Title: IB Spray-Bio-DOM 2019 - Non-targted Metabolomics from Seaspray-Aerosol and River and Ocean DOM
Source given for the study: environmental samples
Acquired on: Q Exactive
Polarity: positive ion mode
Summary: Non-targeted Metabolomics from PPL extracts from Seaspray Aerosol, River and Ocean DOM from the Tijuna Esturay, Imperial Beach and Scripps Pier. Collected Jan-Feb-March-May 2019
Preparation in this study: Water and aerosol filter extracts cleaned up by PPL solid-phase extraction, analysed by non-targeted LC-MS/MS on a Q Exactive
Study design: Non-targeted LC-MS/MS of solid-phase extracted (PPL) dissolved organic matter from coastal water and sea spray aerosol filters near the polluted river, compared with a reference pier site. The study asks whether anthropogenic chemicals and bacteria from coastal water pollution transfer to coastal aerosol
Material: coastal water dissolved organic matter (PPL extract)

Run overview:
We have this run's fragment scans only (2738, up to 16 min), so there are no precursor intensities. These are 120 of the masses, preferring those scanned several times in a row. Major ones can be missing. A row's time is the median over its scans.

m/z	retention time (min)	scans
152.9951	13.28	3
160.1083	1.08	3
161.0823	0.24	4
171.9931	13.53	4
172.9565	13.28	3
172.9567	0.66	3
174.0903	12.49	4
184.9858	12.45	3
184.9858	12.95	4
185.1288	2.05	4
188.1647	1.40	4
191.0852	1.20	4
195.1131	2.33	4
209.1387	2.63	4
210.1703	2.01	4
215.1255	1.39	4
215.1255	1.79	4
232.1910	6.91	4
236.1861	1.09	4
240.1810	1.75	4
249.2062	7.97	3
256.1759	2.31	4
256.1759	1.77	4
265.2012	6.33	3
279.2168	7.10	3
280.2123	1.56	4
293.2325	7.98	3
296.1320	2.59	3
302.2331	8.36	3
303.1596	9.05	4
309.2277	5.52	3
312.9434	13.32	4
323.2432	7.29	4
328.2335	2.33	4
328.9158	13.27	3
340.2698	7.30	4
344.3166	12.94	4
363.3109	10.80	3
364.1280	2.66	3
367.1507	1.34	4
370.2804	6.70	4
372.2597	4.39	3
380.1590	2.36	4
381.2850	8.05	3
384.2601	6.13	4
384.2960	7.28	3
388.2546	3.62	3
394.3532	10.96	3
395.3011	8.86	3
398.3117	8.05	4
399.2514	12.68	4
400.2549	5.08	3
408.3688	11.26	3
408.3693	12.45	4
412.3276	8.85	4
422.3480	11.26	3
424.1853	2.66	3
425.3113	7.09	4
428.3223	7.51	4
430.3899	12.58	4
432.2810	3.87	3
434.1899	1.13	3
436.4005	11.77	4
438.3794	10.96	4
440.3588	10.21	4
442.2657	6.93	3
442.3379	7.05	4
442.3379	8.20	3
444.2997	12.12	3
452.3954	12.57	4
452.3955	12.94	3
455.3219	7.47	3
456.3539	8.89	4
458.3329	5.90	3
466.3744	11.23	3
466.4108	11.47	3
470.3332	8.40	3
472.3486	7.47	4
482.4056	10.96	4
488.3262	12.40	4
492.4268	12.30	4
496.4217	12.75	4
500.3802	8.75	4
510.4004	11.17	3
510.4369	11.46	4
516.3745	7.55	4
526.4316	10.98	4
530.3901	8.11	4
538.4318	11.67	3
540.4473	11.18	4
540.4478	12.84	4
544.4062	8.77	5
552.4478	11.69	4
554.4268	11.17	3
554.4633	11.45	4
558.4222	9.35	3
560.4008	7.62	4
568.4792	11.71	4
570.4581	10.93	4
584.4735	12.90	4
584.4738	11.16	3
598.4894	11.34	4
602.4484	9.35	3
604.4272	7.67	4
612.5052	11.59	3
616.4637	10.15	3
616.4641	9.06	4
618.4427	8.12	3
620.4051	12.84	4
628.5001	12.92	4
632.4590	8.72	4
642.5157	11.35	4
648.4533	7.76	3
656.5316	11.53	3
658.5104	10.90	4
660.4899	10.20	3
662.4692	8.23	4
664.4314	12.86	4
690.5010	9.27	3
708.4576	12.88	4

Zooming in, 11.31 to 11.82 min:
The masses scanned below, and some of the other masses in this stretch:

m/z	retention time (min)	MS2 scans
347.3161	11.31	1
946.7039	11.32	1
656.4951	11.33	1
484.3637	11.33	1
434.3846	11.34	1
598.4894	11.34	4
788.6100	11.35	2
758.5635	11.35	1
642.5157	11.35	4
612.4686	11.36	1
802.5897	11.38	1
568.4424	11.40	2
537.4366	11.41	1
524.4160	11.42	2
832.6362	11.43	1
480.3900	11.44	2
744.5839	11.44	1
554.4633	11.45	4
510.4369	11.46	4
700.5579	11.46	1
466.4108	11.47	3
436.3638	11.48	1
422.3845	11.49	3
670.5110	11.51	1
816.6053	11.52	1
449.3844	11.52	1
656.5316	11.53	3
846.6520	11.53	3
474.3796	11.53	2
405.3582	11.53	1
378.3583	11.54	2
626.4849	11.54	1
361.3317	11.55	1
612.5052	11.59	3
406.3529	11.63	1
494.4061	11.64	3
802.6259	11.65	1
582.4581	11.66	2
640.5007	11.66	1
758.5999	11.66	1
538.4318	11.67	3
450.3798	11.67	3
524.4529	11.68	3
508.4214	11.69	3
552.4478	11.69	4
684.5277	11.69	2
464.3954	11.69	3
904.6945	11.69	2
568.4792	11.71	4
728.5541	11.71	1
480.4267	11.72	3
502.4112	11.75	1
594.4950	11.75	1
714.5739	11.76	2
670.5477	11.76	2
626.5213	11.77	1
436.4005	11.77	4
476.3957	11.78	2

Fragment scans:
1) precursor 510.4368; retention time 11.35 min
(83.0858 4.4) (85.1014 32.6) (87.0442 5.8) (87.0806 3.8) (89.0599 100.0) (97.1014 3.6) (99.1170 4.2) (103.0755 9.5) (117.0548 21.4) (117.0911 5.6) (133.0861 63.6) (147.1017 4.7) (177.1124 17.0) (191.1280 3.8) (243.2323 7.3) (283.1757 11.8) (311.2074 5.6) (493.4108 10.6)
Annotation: Losses from the precursor: NH3 to 493.4108. C27H60NO7+; most likely C27H56O7 as [M+NH4]+. No structure assigned. Class: Organooxygen compounds.
Chance of each structure for C27H56O7 [M+NH4]+: CCCCCCCCCCCCOCC(C)OCC(C)OCC(C)OCCOCCOCCO (0.18); CCCCCCCCCCCCCCCOCCOCCOCCOCCOCCOCCO (0.05); something else (0.77)

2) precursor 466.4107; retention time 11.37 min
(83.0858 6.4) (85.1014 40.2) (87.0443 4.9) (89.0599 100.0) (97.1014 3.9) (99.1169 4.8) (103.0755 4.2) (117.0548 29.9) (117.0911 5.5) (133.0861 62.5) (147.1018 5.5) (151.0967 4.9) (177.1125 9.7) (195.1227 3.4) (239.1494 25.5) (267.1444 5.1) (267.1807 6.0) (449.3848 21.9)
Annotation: Losses from the precursor: NH3 to 449.3848. [M+NH4]+ of C25H52O6; a weak lead is CCCCCCCCCCCCCCCOCCOCCOCCOCCOCCO or something close to it.
Chance of each structure for C25H52O6 [M+NH4]+: CCCCCCCCCCCCCCCOCCOCCOCCOCCOCCO (0.27); something else (0.73)

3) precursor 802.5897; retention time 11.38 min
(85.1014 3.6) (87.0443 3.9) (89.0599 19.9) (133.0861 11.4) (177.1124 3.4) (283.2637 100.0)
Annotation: [M+NH4]+ of C40H80O14; probably CCCCCCCCCCCCCCCC(=O)OCCOCCOCCOCCOCCOCCOCCOCCOCCOCCOCCOCCO or a near isomer. Class: Fatty Acyls.

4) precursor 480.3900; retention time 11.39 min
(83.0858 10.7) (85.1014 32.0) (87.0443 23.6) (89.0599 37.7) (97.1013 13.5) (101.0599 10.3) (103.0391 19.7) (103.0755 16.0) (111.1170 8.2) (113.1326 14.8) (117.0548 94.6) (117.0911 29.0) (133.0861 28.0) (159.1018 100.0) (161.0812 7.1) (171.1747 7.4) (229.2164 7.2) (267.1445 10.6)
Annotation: Best ion formula, uncertain: C25H54NO7+.

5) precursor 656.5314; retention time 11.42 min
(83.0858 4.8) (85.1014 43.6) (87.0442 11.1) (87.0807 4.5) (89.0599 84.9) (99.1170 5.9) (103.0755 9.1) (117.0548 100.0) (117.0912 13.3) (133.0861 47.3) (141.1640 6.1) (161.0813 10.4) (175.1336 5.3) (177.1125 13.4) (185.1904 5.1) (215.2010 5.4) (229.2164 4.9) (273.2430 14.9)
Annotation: [M+NH4]+ of C34H70O10; a weak lead is CCCCCCCCCCCCCCCCOCCOCCOCCOCCOCCOCCOCCOCCOCCO or something close to it. Class: Organooxygen compounds.

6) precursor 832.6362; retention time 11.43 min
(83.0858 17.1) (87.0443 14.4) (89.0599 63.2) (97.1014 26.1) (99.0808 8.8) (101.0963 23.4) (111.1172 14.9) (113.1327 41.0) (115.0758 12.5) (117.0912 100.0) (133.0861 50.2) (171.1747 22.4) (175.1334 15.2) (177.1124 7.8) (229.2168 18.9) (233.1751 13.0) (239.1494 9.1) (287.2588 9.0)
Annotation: C42H90NO14+; most likely C42H86O14 as [M+NH4]+. No structure assigned. Class: Organooxygen compounds.

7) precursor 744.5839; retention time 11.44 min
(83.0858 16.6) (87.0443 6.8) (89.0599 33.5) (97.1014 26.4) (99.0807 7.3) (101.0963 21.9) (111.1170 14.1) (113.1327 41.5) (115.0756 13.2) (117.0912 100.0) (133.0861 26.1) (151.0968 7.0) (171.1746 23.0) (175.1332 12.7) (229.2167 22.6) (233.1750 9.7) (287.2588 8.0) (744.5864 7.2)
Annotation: C38H82NO12+; most likely C38H78O12 as [M+NH4]+. No structure assigned.

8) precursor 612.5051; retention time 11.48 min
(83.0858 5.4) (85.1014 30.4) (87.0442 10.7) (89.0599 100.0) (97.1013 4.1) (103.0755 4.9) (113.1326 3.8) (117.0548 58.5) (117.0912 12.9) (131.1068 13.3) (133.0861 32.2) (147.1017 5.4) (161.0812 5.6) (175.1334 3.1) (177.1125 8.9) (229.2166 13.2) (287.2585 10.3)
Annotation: C32H70NO9+; most likely C32H66O9 as [M+NH4]+. No structure assigned. Class: Organooxygen compounds.
Chance of each structure for C32H66O9 [M+NH4]+: CCCCCCCCCCCCOCC(C)OCC(C)OCC(C)OCC(C)OCCOCCOCCOCCO (0.05); CCCCCCCCCCCCCCCCOCCOCCOCCOCCOCCOCCOCCOCCO (0.04); CCCCCCCCCCCOCC(C)OCC(C)OCC(C)OCC(C)OCC(C)OCCOCCOCCO (in silico) (0.03); something else (0.88)

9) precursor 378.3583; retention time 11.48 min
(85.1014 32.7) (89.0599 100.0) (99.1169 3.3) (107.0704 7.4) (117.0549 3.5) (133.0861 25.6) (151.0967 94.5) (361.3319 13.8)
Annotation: Losses from the precursor: NH3 to 361.3319. [M+NH4]+ of C21H44O4; a weak lead is 2-[2-(2-pentadecoxyethoxy)ethoxy]ethanol, CCCCCCCCCCCCCCCOCCOCCOCCO or something close to it. Class: Organooxygen compounds.

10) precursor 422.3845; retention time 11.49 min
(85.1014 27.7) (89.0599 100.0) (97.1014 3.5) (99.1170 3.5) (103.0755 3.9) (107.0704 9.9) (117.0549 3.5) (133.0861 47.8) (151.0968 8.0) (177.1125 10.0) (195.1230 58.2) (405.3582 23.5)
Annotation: Losses from the precursor: NH3 to 405.3582. [M+NH4]+ of C23H48O5; a weak lead is 2-[2-[2-(2-pentadecoxyethoxy)ethoxy]ethoxy]ethanol, CCCCCCCCCCCCCCCOCCOCCOCCOCCO or something close to it. Class: Organooxygen compounds.

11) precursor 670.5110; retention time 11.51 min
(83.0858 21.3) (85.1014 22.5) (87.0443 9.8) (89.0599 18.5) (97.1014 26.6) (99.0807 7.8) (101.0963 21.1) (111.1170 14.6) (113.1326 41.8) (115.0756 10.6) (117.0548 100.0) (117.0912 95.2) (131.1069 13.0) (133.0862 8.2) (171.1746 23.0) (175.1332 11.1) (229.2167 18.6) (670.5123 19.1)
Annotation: C34H72NO11+; most likely C34H68O11 as [M+NH4]+. No structure assigned.

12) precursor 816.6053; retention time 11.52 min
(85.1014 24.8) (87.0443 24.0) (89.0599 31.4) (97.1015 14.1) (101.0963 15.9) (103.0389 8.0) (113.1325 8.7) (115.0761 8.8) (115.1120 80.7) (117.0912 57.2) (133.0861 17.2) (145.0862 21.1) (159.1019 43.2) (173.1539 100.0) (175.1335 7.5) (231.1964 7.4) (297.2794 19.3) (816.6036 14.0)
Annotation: Best ion formula, uncertain: C41H86NO14+. The call may need more than this one scan.

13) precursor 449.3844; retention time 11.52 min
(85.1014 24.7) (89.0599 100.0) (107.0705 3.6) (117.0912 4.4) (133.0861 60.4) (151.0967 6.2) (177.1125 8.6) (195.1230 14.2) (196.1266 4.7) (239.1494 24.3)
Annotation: Comes out with scan 2, and the two masses fit one molecule, C25H52O6, as [M+NH4]+ there and [M+H]+ here. That would make the ion C25H53O6+.

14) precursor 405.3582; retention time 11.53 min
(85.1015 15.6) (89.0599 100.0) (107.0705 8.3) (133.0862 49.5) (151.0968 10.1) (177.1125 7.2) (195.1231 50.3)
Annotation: Elutes with scan 10, and the two masses fit one molecule, C23H48O5, as [M+NH4]+ there and [M+H]+ here. That would make the ion C23H49O5+.

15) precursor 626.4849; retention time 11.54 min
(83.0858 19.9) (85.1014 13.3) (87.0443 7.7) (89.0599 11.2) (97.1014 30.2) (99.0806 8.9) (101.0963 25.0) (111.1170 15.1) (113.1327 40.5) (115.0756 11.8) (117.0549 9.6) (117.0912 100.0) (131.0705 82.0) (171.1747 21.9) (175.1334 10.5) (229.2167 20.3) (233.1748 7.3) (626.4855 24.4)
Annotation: C32H68NO10+; most likely C32H64O10 as [M+NH4]+. No structure assigned.

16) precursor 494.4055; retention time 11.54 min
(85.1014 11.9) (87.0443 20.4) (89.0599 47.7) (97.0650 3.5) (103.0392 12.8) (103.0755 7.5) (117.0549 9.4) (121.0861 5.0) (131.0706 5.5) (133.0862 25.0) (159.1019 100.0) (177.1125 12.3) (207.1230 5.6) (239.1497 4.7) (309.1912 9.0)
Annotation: C26H56NO7+; most likely C26H52O7 as [M+NH4]+. No structure assigned.

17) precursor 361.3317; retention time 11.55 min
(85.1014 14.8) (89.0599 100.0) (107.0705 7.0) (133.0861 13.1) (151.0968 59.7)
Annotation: Comes out with scan 9, and together they fit one molecule, C21H44O4, as [M+NH4]+ there and [M+H]+ here. [M+H]+ of C21H44O4; probably 2-[2-(2-pentadecoxyethoxy)ethoxy]ethanol, CCCCCCCCCCCCCCCOCCOCCOCCO or a near isomer. Class: Organooxygen compounds.

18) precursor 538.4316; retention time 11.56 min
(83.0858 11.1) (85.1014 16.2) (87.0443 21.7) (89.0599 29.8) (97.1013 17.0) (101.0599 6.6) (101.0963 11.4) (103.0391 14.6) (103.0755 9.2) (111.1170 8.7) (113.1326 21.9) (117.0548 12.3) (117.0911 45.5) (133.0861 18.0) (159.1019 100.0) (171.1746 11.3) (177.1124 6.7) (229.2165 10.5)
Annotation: C28H60NO8+; most likely C28H56O8 as [M+NH4]+. No structure assigned. Class: Carboxylic acids and derivatives. This scan alone may not settle the call.
Chance of each structure for C28H56O8 [M+NH4]+: CCCCCCCCCCCCCCCOCCOCCOCCOCCOCCOCC(=O)OC (0.32); something else (0.68)

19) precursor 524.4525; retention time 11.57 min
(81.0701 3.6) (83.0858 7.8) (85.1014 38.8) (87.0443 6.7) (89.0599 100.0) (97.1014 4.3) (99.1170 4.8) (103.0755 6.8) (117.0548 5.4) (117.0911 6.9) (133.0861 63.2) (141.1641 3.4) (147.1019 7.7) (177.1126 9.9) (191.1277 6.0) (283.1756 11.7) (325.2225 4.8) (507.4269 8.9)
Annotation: [M+NH4]+ of C28H58O7; a weak lead is CCCCCCCCCCCCCCCCOCCOCCOCCOCCOCCOCCO or something close to it.

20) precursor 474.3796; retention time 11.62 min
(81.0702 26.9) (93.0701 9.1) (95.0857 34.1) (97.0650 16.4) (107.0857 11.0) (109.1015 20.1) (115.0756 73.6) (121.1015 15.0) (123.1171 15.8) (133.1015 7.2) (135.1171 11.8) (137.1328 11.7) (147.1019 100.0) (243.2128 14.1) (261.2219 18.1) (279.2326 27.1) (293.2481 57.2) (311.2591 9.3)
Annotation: Best ion formula, uncertain: C26H52NO6+. The call may need more than this one scan.

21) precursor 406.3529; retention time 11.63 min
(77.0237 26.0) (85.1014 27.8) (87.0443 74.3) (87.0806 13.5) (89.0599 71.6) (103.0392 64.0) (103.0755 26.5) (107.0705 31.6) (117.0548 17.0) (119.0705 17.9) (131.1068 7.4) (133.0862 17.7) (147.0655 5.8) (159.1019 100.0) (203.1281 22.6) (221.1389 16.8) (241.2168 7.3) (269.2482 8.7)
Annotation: C22H48NO5+; most likely C22H44O5 as [M+NH4]+. No structure assigned.

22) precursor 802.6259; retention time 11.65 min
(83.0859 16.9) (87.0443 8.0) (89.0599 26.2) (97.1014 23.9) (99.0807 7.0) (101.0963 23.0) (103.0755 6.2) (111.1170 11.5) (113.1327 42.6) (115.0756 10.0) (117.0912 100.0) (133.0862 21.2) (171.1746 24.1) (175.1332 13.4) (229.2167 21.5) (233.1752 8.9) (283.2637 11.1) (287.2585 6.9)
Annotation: C41H88NO13+; most likely C41H84O13 as [M+NH4]+. No structure assigned.
Chance of each structure for C41H84O13 [M+NH4]+: CCCCCCCCOCC(C)OCC(C)OCC(C)OCC(C)OCC(C)OCC(C)OCC(C)OCC(C)OCC(C)OCCOCCOCCO (in silico) (0.10); something else (0.90)

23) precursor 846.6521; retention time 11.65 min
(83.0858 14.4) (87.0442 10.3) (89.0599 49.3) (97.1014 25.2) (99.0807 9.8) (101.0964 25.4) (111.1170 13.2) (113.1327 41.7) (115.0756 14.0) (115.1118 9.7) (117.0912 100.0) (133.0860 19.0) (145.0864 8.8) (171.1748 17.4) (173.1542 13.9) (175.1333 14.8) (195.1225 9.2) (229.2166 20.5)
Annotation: C43H92NO14+; most likely C43H88O14 as [M+NH4]+. No structure assigned. Class: Organooxygen compounds.

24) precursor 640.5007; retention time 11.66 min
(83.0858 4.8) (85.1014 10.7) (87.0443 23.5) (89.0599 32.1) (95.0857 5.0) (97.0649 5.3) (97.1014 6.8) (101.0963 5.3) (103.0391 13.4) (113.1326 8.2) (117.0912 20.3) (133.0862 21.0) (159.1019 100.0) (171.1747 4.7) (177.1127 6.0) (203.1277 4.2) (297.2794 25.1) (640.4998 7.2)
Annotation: C33H70NO10+; most likely C33H66O10 as [M+NH4]+. No structure assigned.

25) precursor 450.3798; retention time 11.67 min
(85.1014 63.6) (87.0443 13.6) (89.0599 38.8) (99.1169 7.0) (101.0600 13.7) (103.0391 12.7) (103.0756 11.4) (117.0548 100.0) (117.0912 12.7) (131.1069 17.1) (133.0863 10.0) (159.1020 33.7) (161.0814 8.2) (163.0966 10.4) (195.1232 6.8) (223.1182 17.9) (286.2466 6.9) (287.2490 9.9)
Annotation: C24H52NO6+; most likely C24H48O6 as [M+NH4]+. No structure assigned.

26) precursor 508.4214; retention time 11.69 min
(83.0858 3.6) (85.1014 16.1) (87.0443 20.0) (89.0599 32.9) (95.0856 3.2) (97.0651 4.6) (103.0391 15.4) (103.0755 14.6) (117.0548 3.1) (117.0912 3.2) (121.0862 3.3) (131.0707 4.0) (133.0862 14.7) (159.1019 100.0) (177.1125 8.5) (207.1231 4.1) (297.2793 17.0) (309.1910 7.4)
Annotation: C27H58NO7+; most likely C27H54O7 as [M+NH4]+. No structure assigned.

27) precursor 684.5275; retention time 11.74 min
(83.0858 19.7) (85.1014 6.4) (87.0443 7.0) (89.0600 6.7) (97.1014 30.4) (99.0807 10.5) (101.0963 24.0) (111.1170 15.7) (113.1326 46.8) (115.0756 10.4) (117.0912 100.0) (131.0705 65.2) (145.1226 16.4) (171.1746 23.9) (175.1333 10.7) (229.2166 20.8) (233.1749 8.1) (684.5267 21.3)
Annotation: By mass alone: 131.0705 C6H11O3+, 117.0912 C6H13O2+, 113.1326 C8H17+, 101.0963 C6H13O+, 97.1014 C7H13+. Candidate ion formulas, none certain: C35H74NO11+, score 0.13.

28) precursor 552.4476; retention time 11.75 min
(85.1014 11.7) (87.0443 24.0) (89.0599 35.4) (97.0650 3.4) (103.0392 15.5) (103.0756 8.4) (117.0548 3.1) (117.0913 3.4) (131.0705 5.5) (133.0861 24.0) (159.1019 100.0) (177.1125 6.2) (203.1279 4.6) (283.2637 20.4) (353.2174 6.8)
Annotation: C29H62NO8+; most likely C29H58O8 as [M+NH4]+. No structure assigned.

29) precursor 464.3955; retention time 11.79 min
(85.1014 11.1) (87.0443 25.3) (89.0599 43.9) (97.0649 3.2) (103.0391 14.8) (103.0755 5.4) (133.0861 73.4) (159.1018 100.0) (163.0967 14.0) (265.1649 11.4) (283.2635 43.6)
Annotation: C25H54NO6+; most likely C25H50O6 as [M+NH4]+. No structure assigned.
Chance of each structure for C25H50O6 [M+NH4]+: CCCCCCCCCCCCCOCCOCCOCCOCC(=O)OCCCC (in silico) (0.10); something else (0.90)

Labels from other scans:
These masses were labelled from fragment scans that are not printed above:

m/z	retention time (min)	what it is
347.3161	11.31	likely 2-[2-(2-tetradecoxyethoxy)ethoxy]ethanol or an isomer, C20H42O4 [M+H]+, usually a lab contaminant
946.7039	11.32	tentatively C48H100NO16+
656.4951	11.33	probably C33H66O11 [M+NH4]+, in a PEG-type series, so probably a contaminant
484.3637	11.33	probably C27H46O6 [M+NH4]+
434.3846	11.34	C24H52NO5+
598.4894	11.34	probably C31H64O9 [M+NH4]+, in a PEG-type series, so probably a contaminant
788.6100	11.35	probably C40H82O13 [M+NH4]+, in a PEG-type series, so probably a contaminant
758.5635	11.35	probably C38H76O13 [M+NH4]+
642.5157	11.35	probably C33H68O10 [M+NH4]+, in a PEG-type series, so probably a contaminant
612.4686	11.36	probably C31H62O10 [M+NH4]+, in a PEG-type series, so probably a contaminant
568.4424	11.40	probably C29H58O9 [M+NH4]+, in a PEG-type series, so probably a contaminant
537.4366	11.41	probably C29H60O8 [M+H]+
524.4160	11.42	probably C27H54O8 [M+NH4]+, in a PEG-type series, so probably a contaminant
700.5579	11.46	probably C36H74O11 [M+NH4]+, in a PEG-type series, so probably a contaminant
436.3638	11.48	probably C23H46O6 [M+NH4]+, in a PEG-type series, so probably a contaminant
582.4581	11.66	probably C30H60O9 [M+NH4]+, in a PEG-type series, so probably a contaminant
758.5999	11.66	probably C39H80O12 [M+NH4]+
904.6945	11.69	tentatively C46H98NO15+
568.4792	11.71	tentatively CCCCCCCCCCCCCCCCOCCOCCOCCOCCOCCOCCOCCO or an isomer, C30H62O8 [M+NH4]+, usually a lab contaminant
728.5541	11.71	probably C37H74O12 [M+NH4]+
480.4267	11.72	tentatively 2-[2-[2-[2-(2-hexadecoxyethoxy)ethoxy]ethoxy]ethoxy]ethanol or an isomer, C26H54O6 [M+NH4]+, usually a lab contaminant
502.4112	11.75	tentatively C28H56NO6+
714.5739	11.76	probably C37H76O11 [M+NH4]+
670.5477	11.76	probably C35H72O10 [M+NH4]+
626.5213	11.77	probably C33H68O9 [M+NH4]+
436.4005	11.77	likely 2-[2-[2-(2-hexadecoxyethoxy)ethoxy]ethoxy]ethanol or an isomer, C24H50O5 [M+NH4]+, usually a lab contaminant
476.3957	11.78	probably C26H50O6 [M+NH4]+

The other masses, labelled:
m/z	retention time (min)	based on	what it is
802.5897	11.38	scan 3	likely CCCCCCCCCCCCCCCC(=O)OCCOCCOCCOCCOCCOCCOCCOCCOCCOCCOCCOCCO or an isomer, C40H80O14 [M+NH4]+, usually a lab contaminant
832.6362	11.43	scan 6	probably C42H86O14 [M+NH4]+, in a PEG-type series, so probably a contaminant
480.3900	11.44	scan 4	tentatively C25H54NO7+, in a PEG-type series, so probably a contaminant
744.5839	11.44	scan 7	probably C38H78O12 [M+NH4]+, in a PEG-type series, so probably a contaminant
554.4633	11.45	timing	probably [M+NH4]+ of the molecule that gives 537.4366 (C29H60O8)
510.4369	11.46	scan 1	probably C27H56O7 [M+NH4]+, in a PEG-type series, so probably a contaminant
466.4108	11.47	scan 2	tentatively CCCCCCCCCCCCCCCOCCOCCOCCOCCOCCO or an isomer, C25H52O6 [M+NH4]+, usually a lab contaminant
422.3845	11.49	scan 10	tentatively 2-[2-[2-(2-pentadecoxyethoxy)ethoxy]ethoxy]ethanol or an isomer, C23H48O5 [M+NH4]+, usually a lab contaminant
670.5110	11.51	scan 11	probably C34H68O11 [M+NH4]+, in a PEG-type series, so probably a contaminant
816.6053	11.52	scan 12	tentatively C41H86NO14+
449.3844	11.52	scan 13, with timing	probably [M+H]+ of the molecule that gives 466.4108 (tentatively CCCCCCCCCCCCCCCOCCOCCOCCOCCOCCO or an isomer), usually a lab contaminant
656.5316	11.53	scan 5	tentatively CCCCCCCCCCCCCCCCOCCOCCOCCOCCOCCOCCOCCOCCOCCO or an isomer, C34H70O10 [M+NH4]+, usually a lab contaminant
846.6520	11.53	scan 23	probably C43H88O14 [M+NH4]+
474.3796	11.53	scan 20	tentatively C26H52NO6+
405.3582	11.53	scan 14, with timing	probably [M+H]+ of the molecule that gives 422.3845 (C23H48O5), usually a lab contaminant
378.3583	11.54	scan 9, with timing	probably [M+NH4]+ of the molecule that gives 361.3317 (likely 2-[2-(2-pentadecoxyethoxy)ethoxy]ethanol or an isomer), usually a lab contaminant
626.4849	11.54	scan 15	probably C32H64O10 [M+NH4]+, in a PEG-type series, so probably a contaminant
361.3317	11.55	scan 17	likely 2-[2-(2-pentadecoxyethoxy)ethoxy]ethanol or an isomer, C21H44O4 [M+H]+, usually a lab contaminant
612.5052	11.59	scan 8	probably C32H66O9 [M+NH4]+, in a PEG-type series, so probably a contaminant
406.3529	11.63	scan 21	probably C22H44O5 [M+NH4]+, in a PEG-type series, so probably a contaminant
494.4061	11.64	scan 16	probably C26H52O7 [M+NH4]+, in a PEG-type series, so probably a contaminant
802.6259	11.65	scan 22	probably C41H84O13 [M+NH4]+
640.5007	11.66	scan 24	probably C33H66O10 [M+NH4]+
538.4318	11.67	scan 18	probably C28H56O8 [M+NH4]+, in a PEG-type series, so probably a contaminant
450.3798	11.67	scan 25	probably C24H48O6 [M+NH4]+, in a PEG-type series, so probably a contaminant
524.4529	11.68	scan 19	tentatively CCCCCCCCCCCCCCCCOCCOCCOCCOCCOCCOCCO or an isomer, C28H58O7 [M+NH4]+, usually a lab contaminant
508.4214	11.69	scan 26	probably C27H54O7 [M+NH4]+
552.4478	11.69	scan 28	probably C29H58O8 [M+NH4]+
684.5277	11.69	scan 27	not assigned
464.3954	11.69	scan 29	probably C25H50O6 [M+NH4]+
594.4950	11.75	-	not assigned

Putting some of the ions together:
- At 11.41 min, 2 masses probably come from one molecule, C29H60O8: 537.4366 [M+H]+ and 554.4633 [M+NH4]+.
- At 11.47 min, 2 masses probably come from one molecule, tentatively CCCCCCCCCCCCCCCOCCOCCOCCOCCOCCO or an isomer (C25H52O6), usually a lab contaminant: 466.4108 [M+NH4]+ and 449.3844 [M+H]+.
- At 11.49 min, 2 masses probably come from one molecule, tentatively 2-[2-[2-(2-pentadecoxyethoxy)ethoxy]ethoxy]ethanol or an isomer (C23H48O5), usually a lab contaminant: 422.3845 [M+NH4]+ and 405.3582 [M+H]+.
- At 11.55 min, 2 masses probably come from one molecule, likely 2-[2-(2-pentadecoxyethoxy)ethoxy]ethanol or an isomer (C21H44O4), usually a lab contaminant: 361.3317 [M+H]+ and 378.3583 [M+NH4]+.